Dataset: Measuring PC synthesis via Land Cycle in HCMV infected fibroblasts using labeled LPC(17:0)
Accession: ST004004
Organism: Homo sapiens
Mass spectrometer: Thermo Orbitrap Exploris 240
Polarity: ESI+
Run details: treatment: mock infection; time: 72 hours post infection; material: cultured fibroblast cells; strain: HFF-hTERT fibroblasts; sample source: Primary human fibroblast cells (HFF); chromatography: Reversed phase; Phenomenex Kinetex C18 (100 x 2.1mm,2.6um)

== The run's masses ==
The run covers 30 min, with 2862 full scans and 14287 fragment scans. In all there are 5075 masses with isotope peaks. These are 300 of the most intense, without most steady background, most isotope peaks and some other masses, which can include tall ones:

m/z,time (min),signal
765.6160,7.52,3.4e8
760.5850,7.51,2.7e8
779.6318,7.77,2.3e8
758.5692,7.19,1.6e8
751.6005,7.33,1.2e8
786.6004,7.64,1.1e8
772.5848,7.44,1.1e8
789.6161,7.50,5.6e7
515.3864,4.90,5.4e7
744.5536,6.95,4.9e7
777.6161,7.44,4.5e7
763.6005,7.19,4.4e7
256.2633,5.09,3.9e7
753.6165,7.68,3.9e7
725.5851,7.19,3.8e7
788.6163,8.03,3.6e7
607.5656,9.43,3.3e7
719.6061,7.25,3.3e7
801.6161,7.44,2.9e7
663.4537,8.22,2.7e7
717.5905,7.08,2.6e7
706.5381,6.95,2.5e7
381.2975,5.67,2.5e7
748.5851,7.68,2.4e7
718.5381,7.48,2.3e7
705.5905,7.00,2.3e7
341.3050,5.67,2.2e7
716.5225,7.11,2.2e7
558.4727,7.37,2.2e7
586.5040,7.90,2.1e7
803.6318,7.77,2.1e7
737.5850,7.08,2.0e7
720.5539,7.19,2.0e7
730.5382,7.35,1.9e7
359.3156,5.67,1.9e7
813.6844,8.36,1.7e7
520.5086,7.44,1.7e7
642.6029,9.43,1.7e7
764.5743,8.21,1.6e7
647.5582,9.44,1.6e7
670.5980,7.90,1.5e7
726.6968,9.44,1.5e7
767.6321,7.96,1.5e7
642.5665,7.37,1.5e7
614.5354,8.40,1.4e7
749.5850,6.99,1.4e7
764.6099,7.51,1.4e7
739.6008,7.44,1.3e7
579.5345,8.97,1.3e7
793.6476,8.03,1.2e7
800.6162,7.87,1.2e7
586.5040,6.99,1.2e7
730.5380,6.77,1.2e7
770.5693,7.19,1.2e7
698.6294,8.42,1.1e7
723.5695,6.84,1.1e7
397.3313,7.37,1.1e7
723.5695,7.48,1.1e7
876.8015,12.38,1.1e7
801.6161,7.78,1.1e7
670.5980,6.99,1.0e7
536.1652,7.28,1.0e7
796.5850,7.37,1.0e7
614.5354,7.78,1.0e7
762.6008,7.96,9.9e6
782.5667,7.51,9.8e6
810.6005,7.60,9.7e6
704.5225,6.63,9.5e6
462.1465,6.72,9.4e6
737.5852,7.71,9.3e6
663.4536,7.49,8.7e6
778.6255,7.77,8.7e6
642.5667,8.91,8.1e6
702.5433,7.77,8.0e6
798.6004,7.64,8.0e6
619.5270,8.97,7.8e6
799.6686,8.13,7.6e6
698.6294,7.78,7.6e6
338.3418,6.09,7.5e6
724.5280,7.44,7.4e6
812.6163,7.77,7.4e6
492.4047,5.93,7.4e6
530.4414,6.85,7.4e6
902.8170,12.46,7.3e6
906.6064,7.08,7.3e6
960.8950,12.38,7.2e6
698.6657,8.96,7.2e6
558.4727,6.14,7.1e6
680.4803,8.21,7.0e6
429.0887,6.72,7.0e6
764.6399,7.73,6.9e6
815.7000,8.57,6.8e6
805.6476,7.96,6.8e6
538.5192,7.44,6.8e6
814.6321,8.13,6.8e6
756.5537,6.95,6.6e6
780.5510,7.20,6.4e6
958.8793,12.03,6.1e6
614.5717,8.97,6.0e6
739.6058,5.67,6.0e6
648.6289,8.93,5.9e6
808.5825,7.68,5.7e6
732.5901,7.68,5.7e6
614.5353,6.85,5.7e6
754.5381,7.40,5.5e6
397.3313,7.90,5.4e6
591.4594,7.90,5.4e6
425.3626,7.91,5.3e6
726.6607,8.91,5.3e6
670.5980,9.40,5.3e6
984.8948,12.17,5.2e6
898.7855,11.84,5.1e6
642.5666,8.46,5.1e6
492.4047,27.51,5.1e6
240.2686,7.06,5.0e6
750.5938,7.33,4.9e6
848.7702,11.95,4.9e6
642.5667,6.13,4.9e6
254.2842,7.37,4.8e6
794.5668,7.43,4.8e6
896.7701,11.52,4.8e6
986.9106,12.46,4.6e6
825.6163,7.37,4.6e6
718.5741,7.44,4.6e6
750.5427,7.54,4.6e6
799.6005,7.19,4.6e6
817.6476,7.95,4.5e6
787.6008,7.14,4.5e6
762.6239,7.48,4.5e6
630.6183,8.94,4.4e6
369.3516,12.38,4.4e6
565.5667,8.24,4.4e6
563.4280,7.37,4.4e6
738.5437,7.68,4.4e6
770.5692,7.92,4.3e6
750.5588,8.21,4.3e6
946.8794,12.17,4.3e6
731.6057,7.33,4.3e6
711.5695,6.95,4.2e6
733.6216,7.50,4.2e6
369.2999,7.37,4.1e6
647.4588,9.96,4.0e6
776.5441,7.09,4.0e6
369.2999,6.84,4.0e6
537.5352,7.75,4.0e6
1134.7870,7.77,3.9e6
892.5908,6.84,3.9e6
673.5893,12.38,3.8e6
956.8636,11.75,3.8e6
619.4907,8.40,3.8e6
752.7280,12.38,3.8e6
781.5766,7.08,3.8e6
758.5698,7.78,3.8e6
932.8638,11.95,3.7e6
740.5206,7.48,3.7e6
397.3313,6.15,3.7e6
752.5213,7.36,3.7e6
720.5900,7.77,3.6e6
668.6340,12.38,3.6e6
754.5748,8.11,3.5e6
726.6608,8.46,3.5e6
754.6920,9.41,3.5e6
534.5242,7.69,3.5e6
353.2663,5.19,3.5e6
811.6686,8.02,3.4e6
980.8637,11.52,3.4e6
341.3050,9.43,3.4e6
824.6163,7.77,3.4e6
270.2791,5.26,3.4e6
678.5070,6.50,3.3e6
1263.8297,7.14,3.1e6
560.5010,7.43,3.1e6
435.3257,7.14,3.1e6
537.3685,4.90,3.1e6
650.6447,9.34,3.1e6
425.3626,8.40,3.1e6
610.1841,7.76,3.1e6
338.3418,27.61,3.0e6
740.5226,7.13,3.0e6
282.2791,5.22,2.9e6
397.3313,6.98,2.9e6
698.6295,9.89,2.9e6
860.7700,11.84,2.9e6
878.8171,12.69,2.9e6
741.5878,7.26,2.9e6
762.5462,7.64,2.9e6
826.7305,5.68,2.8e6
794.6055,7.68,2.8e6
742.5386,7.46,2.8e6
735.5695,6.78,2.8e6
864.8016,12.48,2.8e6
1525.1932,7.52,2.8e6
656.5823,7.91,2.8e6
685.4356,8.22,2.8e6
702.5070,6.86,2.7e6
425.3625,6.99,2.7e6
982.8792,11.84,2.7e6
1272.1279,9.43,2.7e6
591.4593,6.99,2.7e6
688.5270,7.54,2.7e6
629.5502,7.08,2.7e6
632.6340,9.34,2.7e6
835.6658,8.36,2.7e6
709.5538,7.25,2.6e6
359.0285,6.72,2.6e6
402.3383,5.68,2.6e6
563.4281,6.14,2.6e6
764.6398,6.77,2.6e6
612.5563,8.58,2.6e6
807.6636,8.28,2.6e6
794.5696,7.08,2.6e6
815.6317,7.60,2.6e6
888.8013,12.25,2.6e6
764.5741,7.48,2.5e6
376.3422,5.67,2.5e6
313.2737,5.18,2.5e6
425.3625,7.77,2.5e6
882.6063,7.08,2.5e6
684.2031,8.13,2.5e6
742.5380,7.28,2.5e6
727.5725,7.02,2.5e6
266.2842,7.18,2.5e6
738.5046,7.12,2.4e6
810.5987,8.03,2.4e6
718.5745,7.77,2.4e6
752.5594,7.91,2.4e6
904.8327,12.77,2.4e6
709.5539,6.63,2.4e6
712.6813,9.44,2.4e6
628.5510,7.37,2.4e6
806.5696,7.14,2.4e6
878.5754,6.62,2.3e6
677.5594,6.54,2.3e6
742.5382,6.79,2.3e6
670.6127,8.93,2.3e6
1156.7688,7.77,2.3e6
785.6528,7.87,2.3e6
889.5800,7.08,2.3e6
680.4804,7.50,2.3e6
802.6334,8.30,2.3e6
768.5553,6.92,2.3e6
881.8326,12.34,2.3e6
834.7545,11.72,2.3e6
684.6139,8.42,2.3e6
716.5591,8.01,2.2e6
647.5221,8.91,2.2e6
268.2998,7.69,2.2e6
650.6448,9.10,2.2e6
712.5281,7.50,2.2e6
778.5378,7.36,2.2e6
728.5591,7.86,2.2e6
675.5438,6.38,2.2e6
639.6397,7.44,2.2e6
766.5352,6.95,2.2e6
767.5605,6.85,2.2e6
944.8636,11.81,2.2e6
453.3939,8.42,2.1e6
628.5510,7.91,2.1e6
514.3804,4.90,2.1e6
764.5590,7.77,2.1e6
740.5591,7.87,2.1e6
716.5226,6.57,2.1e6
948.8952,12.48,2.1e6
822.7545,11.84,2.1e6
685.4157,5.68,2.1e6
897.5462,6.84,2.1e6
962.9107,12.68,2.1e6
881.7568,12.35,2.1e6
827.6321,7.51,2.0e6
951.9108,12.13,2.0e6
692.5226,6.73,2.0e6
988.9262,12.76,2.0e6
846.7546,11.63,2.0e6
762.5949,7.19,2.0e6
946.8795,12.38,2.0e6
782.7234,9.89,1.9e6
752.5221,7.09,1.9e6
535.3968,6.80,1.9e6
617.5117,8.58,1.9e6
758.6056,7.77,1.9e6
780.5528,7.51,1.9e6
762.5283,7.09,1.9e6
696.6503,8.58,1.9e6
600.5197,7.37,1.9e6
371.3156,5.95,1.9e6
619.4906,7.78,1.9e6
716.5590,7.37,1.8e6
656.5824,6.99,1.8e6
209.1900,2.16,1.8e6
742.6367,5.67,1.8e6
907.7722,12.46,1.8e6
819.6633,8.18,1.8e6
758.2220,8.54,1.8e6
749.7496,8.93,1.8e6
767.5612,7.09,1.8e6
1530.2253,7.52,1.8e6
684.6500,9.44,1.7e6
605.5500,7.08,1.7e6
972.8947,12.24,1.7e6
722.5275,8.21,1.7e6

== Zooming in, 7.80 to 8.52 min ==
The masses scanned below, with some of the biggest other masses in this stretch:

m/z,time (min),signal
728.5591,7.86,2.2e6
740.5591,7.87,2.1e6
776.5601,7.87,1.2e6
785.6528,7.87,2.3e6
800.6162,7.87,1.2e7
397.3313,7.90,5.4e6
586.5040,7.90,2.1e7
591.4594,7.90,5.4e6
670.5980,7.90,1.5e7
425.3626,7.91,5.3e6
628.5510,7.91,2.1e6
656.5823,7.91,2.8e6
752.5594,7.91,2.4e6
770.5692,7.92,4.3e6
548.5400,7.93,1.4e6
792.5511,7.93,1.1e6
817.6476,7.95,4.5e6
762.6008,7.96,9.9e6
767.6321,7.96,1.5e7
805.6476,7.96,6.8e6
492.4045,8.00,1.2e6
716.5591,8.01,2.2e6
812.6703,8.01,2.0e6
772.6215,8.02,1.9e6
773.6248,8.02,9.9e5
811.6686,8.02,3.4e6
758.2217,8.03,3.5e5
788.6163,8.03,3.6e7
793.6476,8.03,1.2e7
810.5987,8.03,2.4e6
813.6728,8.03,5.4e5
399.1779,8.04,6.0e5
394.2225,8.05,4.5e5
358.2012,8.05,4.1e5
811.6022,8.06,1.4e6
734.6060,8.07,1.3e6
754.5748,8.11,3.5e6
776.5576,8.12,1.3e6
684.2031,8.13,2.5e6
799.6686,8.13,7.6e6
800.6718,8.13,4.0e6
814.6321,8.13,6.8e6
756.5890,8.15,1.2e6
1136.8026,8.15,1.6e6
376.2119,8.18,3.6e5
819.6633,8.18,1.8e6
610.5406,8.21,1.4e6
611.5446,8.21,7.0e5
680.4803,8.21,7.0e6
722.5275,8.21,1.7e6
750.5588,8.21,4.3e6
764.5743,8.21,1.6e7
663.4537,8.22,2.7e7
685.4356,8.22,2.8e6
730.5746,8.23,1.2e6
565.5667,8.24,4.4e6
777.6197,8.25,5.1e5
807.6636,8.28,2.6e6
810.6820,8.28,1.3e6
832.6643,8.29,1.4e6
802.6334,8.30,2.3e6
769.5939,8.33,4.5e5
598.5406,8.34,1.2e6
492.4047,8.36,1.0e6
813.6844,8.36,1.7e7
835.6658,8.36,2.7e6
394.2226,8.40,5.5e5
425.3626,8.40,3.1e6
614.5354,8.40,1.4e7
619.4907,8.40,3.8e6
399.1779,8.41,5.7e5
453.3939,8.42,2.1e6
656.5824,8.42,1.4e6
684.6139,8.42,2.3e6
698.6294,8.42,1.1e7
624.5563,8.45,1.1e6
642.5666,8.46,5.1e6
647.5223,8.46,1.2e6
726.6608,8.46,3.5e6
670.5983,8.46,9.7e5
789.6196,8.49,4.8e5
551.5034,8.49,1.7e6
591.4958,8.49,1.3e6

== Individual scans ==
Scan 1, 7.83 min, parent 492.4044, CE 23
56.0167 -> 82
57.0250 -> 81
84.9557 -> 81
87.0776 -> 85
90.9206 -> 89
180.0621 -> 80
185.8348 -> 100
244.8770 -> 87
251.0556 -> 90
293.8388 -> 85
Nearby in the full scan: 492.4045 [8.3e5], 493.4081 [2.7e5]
Ion formula probably C30H54NO4+. A better scan would help confirm this. Some main peaks are unassigned, so the spectrum may be mixed.

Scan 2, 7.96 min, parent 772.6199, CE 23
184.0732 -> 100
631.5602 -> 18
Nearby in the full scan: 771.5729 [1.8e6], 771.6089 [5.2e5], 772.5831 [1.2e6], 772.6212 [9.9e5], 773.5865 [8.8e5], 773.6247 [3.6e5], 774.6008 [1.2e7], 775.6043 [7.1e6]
Probably PC O-36:2, C44H86NO7P, as [M+H]+. The spectrum may be mixed.
Assigned peaks:
- m/z 184.0732 C5H15NO4P+

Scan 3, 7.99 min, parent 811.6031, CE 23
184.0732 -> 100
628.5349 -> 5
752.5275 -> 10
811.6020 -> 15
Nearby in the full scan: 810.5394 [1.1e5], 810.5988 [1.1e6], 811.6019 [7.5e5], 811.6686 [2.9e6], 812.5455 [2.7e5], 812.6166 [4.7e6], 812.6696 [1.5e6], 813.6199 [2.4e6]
Lipid PC 38:4 (C46H84NO8P, [M+H]+); chains and positions are not fixed. The selected precursor is its M+1 isotope peak. The spectrum may be mixed.

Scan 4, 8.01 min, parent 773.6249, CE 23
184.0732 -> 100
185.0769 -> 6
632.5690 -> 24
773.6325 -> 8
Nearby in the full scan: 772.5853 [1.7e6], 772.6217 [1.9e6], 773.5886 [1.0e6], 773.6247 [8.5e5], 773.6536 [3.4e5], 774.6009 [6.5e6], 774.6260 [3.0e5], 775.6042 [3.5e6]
Lipid PC O-36:2 (C44H86NO7P, [M+H]+); chains and positions are not fixed. The selected precursor is its M+1 isotope peak. The spectrum may be mixed.

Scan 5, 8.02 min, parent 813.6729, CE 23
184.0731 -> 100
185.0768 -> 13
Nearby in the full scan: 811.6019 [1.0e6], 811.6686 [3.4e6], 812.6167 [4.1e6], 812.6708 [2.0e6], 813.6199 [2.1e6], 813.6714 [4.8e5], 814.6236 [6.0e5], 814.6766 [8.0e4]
Probably SM 42:3;O2, C47H91N2O6P, as [M+H]+. The selected precursor is its M+2 isotope peak. The spectrum may be mixed.

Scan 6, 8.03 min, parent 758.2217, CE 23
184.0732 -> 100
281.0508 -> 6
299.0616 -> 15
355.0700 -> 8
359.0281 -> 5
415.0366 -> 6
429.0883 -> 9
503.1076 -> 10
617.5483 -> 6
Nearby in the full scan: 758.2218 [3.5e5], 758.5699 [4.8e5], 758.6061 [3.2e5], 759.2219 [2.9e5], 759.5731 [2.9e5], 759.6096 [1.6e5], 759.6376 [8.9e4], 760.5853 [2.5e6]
Reads as siloxane background ion. The spectrum may be mixed.

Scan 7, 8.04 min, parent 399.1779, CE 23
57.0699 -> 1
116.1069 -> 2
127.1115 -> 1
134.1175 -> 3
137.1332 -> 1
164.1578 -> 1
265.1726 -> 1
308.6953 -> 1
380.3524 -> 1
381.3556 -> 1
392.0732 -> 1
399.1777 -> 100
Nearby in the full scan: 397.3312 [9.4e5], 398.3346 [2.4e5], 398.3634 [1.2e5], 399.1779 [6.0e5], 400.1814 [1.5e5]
Ion formula probably C21H28NaO6+. Another ion of the same compound would help confirm this.

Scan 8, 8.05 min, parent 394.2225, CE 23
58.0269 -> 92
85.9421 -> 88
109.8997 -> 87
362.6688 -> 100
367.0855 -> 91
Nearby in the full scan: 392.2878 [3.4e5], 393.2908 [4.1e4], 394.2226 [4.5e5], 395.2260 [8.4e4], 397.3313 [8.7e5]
Ion formula probably C21H32NO6+. A better scan would help confirm this.

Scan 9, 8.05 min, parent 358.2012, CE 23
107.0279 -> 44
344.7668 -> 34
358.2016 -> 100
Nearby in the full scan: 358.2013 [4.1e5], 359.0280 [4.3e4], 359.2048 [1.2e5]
Composition C21H28NO4+; not identified further. A better scan would help confirm this.

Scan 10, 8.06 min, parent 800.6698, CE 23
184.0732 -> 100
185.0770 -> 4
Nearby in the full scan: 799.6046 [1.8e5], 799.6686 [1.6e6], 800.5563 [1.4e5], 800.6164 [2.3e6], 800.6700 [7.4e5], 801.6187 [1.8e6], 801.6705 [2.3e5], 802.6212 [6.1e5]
Probably SM 41:2;O2, C46H91N2O6P, as [M+H]+. The selected precursor is its M+1 isotope peak. The spectrum may be mixed.

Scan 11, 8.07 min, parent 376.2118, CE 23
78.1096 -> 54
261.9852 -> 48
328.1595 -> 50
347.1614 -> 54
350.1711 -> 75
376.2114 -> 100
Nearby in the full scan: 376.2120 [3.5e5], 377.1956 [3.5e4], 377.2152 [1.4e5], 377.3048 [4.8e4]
Ion formula probably C21H30NO5+. Another ion of the same compound would help confirm this. Some main peaks are unassigned, so the spectrum may be mixed.

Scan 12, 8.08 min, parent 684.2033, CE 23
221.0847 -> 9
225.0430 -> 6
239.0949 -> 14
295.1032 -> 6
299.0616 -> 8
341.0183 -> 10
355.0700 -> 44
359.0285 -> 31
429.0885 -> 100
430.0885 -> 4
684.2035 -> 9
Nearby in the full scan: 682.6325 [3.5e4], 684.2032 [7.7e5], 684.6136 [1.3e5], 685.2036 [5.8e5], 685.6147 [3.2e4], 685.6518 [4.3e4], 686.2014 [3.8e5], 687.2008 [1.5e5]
Reads as siloxane background ion.

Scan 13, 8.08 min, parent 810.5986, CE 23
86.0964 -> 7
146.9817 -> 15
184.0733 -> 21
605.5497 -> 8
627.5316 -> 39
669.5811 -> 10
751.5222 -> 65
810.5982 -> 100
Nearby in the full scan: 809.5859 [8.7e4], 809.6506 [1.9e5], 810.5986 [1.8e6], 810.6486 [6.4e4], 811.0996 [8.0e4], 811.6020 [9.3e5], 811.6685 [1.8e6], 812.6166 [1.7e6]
Composition C44H86NNaO8P+; not identified further. Another ion of the same compound would help confirm this.
Assigned peaks:
- m/z 86.0964 C5H12N+
- m/z 146.9817 C2H5NaO4P+
- m/z 605.5497 C39H73O4+
- m/z 627.5316 C39H72NaO4+ (loss of C5H14NO4P)
- m/z 810.5982 C44H86NNaO8P+ (precursor)

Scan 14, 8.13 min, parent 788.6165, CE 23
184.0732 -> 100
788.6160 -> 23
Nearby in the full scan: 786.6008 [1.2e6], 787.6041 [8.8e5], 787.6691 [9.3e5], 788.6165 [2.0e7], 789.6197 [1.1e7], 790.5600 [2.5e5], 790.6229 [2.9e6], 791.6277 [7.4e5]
Probably PC 36:1, C44H86NO8P, as [M+H]+. A better scan would help confirm this.
Assigned peaks:
- m/z 184.0732 C5H15NO4P+
- m/z 788.6160 C44H87NO8P+ (precursor)

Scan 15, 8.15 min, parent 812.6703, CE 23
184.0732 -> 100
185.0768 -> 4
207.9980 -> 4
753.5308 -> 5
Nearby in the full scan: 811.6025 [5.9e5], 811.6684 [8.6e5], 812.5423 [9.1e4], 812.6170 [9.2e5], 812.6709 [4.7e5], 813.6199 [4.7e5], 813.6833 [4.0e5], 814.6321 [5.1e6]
Probably SM 42:3;O2, C47H91N2O6P, as [M+H]+. The selected precursor is its M+1 isotope peak. The spectrum may be mixed.

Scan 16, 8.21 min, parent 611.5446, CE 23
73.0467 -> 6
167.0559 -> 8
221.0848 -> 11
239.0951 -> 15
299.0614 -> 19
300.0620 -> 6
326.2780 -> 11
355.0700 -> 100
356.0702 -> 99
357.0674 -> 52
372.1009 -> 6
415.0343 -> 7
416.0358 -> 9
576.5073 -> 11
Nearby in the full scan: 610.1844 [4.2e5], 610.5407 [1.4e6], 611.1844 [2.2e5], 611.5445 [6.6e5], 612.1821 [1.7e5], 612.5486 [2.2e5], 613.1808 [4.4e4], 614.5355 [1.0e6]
Neutral losses: H2O + NH3 to 576.5073.

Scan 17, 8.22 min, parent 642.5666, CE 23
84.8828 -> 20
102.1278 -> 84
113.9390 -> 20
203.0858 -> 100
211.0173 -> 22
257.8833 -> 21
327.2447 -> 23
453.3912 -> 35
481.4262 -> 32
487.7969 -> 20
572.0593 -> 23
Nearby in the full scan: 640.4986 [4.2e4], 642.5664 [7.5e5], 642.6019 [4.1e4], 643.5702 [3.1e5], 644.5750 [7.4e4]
Ion formula probably C38H76NO6+.

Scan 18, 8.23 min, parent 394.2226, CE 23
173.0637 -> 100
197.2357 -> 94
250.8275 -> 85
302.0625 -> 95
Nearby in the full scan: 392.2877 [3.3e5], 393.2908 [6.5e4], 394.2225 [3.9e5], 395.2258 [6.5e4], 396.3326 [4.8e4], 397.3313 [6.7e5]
Ion formula probably C21H32NO6+. A better scan would help confirm this.

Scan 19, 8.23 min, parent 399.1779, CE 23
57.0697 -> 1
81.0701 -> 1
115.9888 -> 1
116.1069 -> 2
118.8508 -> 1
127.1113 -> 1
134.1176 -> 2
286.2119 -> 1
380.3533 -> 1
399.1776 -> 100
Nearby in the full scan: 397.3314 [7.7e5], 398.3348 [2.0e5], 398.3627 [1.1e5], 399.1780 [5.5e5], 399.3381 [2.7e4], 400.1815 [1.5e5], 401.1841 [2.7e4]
Ion formula probably C21H28NaO6+. Another ion of the same compound would help confirm this.

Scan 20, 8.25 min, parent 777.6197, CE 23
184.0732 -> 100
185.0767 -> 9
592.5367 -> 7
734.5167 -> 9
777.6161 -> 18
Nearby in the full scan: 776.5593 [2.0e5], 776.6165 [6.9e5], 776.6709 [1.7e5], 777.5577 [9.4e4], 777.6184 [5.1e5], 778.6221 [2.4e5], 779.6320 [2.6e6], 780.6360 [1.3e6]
Lipid PC 35:0 (C43H86NO8P, [M+H]+); chains and positions are not fixed. The selected precursor is its M+1 isotope peak.

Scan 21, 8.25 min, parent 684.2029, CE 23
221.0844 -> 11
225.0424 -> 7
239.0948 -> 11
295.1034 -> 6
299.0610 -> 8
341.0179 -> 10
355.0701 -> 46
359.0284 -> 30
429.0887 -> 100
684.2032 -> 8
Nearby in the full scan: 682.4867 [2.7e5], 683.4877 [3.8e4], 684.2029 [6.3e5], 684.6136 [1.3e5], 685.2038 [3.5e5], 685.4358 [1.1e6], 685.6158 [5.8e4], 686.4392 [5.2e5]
Reads as siloxane background ion.

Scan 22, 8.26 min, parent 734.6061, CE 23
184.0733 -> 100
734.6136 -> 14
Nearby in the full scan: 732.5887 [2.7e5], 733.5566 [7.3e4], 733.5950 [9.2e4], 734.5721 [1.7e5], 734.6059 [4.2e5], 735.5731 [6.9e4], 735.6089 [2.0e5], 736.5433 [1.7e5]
Probably PC O-33:0, C41H84NO7P, as [M+H]+.
Assigned peaks:
- m/z 184.0733 C5H15NO4P+
- m/z 734.6136 C41H85NO7P+ (precursor)

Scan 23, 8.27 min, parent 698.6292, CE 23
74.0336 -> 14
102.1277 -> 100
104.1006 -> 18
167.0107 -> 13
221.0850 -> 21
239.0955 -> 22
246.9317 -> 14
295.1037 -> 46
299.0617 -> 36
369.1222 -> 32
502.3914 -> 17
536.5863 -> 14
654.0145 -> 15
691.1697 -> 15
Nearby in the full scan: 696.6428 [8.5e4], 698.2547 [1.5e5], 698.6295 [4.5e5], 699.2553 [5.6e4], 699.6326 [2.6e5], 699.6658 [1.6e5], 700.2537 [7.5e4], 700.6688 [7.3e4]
Ion formula probably C42H84NO6+. A better scan would help confirm this.

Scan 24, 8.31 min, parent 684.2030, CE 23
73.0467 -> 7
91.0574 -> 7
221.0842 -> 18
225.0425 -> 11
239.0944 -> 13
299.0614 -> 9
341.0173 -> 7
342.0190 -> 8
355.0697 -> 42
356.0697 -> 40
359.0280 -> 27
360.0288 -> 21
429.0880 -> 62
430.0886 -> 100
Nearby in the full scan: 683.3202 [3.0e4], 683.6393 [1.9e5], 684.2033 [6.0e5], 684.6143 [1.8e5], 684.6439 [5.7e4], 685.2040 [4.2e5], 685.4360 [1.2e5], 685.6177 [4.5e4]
Reads as siloxane background ion.

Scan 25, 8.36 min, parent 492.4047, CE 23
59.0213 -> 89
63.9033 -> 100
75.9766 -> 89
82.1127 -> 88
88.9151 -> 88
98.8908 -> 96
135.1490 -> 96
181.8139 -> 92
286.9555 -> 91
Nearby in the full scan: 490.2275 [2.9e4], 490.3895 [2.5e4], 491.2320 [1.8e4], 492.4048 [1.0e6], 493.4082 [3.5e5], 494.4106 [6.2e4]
Ion formula probably C30H54NO4+. A better scan would help confirm this. Some main peaks are unassigned, so the spectrum may be mixed.

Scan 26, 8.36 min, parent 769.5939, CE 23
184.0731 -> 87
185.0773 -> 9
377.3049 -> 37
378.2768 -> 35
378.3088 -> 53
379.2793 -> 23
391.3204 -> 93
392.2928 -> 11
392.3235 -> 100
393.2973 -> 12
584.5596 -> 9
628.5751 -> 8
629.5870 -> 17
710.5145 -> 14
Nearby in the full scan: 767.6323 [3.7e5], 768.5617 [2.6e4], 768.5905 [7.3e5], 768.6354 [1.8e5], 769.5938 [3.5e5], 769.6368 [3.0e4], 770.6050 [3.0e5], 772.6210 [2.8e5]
Composition C44H83NO7P+; not identified further. The selected precursor is its M+1 isotope peak.

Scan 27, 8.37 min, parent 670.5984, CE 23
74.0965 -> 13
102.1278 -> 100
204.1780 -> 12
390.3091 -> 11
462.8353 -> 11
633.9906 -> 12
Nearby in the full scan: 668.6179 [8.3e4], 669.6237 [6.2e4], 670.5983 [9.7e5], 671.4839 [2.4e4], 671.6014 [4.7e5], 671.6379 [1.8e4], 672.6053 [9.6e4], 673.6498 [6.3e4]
Composition C40H80NO6+; not identified further. Likely class: Glycerolipids. A better scan would help confirm this.

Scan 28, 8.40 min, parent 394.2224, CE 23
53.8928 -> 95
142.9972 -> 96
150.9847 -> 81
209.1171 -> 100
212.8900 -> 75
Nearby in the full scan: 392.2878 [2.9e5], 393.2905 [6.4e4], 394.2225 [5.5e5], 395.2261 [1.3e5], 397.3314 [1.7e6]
Ion formula probably C21H32NO6+.

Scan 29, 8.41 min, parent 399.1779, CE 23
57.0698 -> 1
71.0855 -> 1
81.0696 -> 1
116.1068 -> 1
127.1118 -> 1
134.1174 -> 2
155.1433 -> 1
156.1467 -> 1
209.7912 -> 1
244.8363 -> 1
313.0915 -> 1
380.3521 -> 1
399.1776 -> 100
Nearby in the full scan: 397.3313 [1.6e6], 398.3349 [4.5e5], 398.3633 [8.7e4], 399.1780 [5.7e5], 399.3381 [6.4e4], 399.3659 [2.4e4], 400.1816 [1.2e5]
Ion formula probably C21H28NaO6+. Another ion of the same compound would help confirm this.

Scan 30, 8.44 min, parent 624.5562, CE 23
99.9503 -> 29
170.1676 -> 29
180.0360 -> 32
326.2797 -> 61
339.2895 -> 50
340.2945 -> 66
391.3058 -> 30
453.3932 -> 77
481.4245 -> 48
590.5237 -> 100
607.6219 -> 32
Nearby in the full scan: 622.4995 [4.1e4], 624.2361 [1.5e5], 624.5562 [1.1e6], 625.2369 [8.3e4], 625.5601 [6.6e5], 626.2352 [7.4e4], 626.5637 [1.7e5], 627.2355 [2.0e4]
Ion formula probably C38H74NO5+.

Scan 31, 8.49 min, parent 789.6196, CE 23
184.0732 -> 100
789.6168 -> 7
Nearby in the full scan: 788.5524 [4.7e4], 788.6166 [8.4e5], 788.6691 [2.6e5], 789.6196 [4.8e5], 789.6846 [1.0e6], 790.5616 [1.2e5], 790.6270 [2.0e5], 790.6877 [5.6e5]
Probably PC 36:1, C44H86NO8P, as [M+H]+. The selected precursor is its M+1 isotope peak. The spectrum may be mixed.

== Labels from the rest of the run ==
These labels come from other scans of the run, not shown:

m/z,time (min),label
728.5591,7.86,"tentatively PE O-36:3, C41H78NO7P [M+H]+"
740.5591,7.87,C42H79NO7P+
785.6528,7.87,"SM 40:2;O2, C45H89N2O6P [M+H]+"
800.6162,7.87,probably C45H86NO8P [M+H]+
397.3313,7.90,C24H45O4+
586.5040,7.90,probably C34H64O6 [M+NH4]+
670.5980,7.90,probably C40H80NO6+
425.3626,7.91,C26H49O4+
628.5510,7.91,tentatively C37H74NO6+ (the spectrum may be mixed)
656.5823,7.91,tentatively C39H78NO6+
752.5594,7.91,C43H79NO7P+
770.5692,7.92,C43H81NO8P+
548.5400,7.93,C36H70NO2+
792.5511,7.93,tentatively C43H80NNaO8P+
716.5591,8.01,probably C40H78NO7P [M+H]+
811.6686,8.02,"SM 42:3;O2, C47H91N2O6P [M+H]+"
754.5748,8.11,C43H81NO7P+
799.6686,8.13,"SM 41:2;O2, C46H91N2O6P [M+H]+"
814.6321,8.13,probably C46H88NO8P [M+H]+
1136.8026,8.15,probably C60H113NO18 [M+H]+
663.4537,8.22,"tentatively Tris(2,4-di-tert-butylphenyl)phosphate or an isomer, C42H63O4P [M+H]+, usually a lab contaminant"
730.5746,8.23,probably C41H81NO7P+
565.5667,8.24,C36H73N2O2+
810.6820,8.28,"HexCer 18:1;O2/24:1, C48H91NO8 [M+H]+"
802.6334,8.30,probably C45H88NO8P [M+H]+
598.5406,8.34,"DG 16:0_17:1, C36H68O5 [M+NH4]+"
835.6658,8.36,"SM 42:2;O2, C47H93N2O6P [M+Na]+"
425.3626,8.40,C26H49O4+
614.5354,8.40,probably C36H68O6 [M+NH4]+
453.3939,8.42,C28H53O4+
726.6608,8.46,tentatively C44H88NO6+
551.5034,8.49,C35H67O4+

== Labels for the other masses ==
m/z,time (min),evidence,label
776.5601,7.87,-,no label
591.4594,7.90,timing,probably [M+Na]+ of the molecule that gives 586.5040 (C34H64O6)
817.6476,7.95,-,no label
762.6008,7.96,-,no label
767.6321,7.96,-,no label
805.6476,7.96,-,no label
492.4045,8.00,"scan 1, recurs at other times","tentatively C30H54NO4+ (the spectrum may be mixed) (perhaps background, or a peak's tail)"
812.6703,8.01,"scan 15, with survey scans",probably an isotope peak of 811.6686
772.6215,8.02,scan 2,"likely PC O-36:2, C44H86NO7P [M+H]+ (the spectrum may be mixed)"
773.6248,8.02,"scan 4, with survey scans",probably an isotope peak of 772.6215
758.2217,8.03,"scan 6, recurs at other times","probably a siloxane background ion (perhaps background, or a peak's tail)"
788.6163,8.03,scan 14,"likely PC 36:1, C44H86NO8P [M+H]+"
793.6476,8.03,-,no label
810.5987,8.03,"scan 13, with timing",probably [M+Na]+ of the molecule that gives 788.6163 (likely PC 36:1)
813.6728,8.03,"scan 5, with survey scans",probably an isotope peak of 811.6686
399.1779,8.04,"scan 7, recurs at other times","tentatively C21H28NaO6+ (perhaps background, or a peak's tail)"
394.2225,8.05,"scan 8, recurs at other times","tentatively C21H32NO6+ (perhaps background, or a peak's tail)"
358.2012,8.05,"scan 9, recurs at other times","probably C21H28NO4+ (perhaps background, or a peak's tail)"
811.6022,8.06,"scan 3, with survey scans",probably an isotope peak of 810.5987
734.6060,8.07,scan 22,"likely PC O-33:0, C41H84NO7P [M+H]+"
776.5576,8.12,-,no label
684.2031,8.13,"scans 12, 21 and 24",probably a siloxane background ion
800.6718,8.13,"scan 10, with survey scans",probably an isotope peak of 799.6686
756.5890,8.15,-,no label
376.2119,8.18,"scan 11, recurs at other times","tentatively C21H30NO5+ (the spectrum may be mixed) (perhaps background, or a peak's tail)"
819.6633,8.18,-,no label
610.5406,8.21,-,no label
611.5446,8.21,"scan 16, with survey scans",probably an isotope peak of 610.5406
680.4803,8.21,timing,"probably [M+NH4]+ of the molecule that gives 663.4537 (tentatively Tris(2,4-di-tert-butylphenyl)phosphate or an isomer), usually a lab contaminant"
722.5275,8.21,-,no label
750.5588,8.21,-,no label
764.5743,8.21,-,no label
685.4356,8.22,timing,"probably [M+Na]+ of the molecule that gives 663.4537 (tentatively Tris(2,4-di-tert-butylphenyl)phosphate or an isomer), usually a lab contaminant"
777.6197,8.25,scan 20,perhaps an isotope peak of C43H87NO8P+
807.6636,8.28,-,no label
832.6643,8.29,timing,probably [M+Na]+ of the molecule that gives 810.6820 (HexCer 18:1;O2/24:1)
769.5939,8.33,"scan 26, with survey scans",probably an isotope peak of 768.5904
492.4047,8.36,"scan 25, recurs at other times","tentatively C30H54NO4+ (the spectrum may be mixed) (perhaps background, or a peak's tail)"
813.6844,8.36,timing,probably [M+H]+ of the molecule that gives 835.6658 (SM 42:2;O2)
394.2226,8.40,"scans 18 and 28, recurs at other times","tentatively C21H32NO6+ (perhaps background, or a peak's tail)"
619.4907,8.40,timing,probably [M+Na]+ of the molecule that gives 614.5354 (C36H68O6)
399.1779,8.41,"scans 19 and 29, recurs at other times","tentatively C21H28NaO6+ (perhaps background, or a peak's tail)"
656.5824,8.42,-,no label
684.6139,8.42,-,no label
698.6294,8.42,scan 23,tentatively C42H84NO6+
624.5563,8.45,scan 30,tentatively C38H74NO5+
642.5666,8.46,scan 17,tentatively C38H76NO6+
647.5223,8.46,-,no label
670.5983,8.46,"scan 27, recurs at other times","probably C40H80NO6+ (perhaps background, or a peak's tail)"
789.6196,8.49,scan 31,perhaps an isotope peak of C44H87NO8P+
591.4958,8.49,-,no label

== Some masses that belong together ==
- At 7.90 min, 2 masses probably come from one molecule, C34H64O6: 586.5040 [M+NH4]+ and 591.4594 [M+Na]+.
- At 8.03 min, 2 masses probably come from one molecule, likely PC 36:1 (C44H86NO8P): 788.6163 [M+H]+ and 810.5987 [M+Na]+.
- At 8.22 min, 3 masses probably come from one molecule, tentatively Tris(2,4-di-tert-butylphenyl)phosphate or an isomer (C42H63O4P), usually a lab contaminant: 663.4537 [M+H]+, 685.4356 [M+Na]+ and 680.4803 [M+NH4]+.
- At 8.28 min, 2 masses probably come from one molecule, HexCer 18:1;O2/24:1 (C48H91NO8): 810.6820 [M+H]+ and 832.6643 [M+Na]+.
- At 8.36 min, 2 masses probably come from one molecule, SM 42:2;O2 (C47H93N2O6P): 835.6658 [M+Na]+ and 813.6844 [M+H]+.
- At 8.40 min, 2 masses probably come from one molecule, C36H68O6: 614.5354 [M+NH4]+ and 619.4907 [M+Na]+.